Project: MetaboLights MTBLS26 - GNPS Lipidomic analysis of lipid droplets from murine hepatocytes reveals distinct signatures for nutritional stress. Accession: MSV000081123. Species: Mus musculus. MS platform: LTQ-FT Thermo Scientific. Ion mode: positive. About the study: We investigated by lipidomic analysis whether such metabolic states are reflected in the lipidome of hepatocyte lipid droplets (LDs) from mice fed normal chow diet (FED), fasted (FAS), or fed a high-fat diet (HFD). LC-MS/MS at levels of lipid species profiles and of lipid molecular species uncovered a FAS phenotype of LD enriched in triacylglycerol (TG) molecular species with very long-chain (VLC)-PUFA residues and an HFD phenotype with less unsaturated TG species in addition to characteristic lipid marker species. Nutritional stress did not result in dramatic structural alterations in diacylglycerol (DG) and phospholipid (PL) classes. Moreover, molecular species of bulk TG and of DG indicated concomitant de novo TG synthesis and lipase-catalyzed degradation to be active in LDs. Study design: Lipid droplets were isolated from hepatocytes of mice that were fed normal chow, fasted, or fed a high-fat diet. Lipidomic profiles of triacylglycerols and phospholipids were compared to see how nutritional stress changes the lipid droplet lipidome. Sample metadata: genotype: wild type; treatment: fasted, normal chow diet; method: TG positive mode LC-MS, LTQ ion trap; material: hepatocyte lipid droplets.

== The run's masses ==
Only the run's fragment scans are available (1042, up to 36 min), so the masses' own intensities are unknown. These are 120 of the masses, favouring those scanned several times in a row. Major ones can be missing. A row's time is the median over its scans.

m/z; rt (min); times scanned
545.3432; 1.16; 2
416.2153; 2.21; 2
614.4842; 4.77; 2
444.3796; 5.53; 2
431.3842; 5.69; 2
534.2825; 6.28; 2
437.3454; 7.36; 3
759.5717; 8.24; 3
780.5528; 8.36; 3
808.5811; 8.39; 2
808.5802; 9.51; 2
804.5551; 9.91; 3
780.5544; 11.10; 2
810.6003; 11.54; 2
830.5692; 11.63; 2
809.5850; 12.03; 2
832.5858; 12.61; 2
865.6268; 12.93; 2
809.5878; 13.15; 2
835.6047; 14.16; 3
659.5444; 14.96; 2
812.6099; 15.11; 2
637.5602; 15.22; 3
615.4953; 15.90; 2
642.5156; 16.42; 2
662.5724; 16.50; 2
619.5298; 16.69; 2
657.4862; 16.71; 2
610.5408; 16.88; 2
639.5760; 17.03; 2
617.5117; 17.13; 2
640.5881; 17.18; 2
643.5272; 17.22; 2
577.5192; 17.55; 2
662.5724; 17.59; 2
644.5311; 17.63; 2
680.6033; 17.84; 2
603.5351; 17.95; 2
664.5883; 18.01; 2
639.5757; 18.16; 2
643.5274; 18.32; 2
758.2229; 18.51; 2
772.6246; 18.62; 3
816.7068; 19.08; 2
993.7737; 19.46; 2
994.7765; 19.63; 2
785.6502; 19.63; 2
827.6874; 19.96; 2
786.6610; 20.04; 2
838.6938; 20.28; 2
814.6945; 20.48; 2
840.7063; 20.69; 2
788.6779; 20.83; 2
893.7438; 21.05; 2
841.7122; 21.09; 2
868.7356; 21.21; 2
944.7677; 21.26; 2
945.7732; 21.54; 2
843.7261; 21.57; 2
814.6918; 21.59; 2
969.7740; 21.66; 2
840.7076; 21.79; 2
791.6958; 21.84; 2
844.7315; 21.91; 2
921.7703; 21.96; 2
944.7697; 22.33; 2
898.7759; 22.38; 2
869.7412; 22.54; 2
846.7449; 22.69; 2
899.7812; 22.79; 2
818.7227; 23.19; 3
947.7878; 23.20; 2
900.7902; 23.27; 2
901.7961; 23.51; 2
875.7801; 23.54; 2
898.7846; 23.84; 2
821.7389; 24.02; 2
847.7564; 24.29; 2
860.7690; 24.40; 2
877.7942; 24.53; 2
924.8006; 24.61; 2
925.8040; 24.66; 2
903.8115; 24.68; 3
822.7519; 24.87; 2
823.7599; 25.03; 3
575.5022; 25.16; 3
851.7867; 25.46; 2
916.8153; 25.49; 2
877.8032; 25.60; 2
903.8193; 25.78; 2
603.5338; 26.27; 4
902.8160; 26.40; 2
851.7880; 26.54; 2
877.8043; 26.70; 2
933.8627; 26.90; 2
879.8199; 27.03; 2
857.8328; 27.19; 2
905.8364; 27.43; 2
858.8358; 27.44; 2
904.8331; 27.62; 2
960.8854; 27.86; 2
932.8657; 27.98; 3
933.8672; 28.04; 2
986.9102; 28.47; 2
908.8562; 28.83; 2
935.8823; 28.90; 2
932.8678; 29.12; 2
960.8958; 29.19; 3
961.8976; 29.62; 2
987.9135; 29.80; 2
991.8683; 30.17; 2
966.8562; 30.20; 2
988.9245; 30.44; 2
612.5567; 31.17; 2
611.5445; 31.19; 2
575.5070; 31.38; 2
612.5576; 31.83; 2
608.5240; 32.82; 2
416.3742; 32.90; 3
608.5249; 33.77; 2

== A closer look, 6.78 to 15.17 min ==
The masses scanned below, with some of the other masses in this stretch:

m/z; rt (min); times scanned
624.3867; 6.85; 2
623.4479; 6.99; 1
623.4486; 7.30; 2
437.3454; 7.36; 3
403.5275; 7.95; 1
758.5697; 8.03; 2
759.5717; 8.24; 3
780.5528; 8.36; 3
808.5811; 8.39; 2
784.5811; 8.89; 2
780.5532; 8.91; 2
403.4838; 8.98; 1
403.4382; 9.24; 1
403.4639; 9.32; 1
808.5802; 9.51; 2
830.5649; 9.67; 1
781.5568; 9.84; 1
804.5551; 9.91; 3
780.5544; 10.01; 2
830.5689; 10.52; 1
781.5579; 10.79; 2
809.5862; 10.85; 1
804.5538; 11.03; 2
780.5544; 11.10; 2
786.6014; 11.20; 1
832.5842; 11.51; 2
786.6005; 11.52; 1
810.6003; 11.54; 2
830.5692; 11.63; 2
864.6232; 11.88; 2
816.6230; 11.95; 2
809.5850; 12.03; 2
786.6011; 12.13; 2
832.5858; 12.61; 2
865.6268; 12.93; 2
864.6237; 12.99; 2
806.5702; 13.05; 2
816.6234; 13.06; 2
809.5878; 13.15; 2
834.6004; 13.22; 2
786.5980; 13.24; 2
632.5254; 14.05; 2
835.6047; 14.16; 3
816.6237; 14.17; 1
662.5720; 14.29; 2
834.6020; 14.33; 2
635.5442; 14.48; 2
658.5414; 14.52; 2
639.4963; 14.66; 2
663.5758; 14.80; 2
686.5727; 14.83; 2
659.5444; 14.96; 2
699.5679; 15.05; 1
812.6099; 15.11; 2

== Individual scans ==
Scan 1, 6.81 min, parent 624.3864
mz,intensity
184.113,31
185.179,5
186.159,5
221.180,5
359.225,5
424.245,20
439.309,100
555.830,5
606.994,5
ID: Ion formula probably C30H59NO10P+. A better scan would help confirm this.
Peak assignments: m/z 424.245 C19H39NO7P+; m/z 184.113 C13H14N+

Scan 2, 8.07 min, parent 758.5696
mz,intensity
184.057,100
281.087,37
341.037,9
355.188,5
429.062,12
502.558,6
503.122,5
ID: Ion formula probably C42H81NO8P+.

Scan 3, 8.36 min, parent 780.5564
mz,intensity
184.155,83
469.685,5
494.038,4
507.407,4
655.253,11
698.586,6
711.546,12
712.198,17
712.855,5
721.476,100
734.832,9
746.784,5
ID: Tentatively the lipid PC 36:5 (C44H79NO8P, [M]+).

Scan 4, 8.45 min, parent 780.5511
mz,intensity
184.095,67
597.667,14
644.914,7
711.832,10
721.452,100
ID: Ion formula probably C42H80NNaO8P+. Some main peaks are unassigned, so the spectrum may be mixed.

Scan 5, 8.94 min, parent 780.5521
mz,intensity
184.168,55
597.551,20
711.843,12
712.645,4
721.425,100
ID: Composition C42H80NNaO8P+; not identified further. This ion alone may not settle the call. Some main peaks are unassigned, so the spectrum may be mixed.

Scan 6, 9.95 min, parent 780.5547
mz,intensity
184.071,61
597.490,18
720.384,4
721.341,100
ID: Ion formula probably C44H79NO8P+. Some main peaks are unassigned, so the spectrum may be mixed.

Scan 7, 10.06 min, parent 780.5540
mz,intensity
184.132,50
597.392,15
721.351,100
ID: Ion formula probably C44H79NO8P+. A better scan would help confirm this. Some main peaks are unassigned, so the spectrum may be mixed.

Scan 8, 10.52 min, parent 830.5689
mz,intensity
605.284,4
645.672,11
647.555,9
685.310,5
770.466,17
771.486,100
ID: Ion formula probably C46H82NNaO8P+.
Peak assignments: m/z 771.486 C43H73NaO8P+ loss of C3H9N

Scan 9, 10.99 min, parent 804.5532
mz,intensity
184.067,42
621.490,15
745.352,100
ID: Ion formula probably C44H80NNaO8P+. Some main peaks are unassigned, so the spectrum may be mixed.

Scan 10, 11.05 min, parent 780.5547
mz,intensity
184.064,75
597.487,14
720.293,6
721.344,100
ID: Ion formula probably C44H79NO8P+. A better scan would help confirm this. Some main peaks are unassigned, so the spectrum may be mixed.

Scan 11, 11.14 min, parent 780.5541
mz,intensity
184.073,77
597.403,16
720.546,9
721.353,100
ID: Ion formula probably C44H79NO8P+. Some main peaks are unassigned, so the spectrum may be mixed.

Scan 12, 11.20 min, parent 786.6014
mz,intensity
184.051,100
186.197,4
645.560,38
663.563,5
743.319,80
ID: Ion formula probably C44H85NO8P+.
Peak assignments: m/z 645.560 C38H78O5P+ loss of C6H7NO3

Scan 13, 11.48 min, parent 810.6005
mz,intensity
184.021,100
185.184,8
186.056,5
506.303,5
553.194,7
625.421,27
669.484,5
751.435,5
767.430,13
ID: Ion formula probably C46H85NO8P+.

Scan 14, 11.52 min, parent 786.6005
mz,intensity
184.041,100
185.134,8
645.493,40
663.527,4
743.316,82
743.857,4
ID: Ion formula probably C44H85NO8P+. Some main peaks are unassigned, so the spectrum may be mixed.

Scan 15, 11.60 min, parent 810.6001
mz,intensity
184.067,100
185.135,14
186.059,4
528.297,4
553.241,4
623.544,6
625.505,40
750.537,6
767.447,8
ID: Ion formula probably C46H85NO8P+. Some main peaks are unassigned, so the spectrum may be mixed.

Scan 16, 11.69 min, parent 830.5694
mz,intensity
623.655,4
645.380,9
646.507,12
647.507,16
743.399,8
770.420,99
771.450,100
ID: Ion formula probably C48H81NO8P+. A better scan would help confirm this. Some main peaks are unassigned, so the spectrum may be mixed.

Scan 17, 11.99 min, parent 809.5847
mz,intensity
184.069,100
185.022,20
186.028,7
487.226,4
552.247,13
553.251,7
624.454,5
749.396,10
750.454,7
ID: Ion formula probably C45H82N2O8P+.

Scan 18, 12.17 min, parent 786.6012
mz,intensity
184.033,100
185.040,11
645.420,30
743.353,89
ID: Ion formula probably C44H85NO8P+. Some main peaks are unassigned, so the spectrum may be mixed.

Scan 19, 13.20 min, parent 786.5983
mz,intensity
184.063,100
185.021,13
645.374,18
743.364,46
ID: Ion formula probably C44H85NO8P+. Some main peaks are unassigned, so the spectrum may be mixed.

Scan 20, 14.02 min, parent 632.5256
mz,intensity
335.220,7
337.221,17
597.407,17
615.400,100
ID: Ion formula probably C39H70NO5+. Some main peaks are unassigned, so the spectrum may be mixed.

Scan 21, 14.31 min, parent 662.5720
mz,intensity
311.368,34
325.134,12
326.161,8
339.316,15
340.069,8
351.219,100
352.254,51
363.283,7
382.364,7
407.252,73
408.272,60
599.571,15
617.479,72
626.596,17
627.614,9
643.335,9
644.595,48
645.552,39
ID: Ion formula probably C41H76NO5+.

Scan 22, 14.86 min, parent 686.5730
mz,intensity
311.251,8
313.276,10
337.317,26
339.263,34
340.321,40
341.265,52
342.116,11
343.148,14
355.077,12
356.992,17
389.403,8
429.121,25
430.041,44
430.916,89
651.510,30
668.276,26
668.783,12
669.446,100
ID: Ion formula probably C43H76NO5+. Some main peaks are unassigned, so the spectrum may be mixed.

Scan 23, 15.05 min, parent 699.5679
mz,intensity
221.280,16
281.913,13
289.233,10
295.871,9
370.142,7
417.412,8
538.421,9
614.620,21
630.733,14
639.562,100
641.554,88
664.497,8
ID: Likely inorganic or metal-containing ion.

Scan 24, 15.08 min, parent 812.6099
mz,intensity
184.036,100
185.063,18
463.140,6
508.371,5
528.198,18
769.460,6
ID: Ion formula probably C46H87NO8P+. A better scan would help confirm this.
Peak assignments: m/z 184.036 C4H11NO5P+

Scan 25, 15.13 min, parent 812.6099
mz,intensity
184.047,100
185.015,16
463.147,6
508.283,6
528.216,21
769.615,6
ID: Ion formula probably C46H87NO8P+. A better scan would help confirm this.

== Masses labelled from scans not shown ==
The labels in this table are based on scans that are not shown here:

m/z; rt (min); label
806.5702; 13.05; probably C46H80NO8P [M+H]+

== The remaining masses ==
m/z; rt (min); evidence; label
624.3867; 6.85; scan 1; tentatively C30H59NO10P+
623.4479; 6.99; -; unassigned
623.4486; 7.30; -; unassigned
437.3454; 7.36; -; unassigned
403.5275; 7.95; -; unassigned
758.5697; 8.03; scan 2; tentatively C42H81NO8P+
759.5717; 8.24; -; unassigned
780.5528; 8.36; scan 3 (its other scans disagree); tentatively PC 36:5, C44H79NO8P [M]+
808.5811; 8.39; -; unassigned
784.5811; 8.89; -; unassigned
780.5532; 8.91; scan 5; probably C42H80NNaO8P+ (the spectrum may be mixed)
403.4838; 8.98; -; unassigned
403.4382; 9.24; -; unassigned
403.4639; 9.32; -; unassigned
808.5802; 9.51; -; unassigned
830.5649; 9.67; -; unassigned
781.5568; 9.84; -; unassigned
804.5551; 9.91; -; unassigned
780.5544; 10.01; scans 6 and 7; tentatively C44H79NO8P+ (the spectrum may be mixed)
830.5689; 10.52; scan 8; tentatively C46H82NNaO8P+
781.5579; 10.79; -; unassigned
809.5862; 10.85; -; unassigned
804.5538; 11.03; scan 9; tentatively C44H80NNaO8P+ (the spectrum may be mixed)
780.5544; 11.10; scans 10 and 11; tentatively C44H79NO8P+ (the spectrum may be mixed)
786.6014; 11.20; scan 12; tentatively C44H85NO8P+
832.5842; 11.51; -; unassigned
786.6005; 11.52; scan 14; tentatively C44H85NO8P+ (the spectrum may be mixed)
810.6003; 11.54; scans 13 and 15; tentatively C46H85NO8P+
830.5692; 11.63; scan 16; tentatively C48H81NO8P+ (the spectrum may be mixed)
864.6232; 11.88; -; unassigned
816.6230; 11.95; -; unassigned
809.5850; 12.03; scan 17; tentatively C45H82N2O8P+
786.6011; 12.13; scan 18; tentatively C44H85NO8P+ (the spectrum may be mixed)
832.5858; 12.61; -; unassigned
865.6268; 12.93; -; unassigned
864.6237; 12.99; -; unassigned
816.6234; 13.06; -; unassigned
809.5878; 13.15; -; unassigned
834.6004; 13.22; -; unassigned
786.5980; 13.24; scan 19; tentatively C44H85NO8P+ (the spectrum may be mixed)
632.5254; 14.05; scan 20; tentatively C39H70NO5+ (the spectrum may be mixed)
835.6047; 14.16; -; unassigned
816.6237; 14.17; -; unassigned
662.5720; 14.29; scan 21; tentatively C41H76NO5+
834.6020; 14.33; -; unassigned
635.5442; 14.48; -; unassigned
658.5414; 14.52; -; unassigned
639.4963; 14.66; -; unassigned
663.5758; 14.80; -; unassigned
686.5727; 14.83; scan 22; tentatively C43H76NO5+ (the spectrum may be mixed)
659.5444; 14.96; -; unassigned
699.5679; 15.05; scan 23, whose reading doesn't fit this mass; unassigned
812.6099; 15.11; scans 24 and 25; tentatively C46H87NO8P+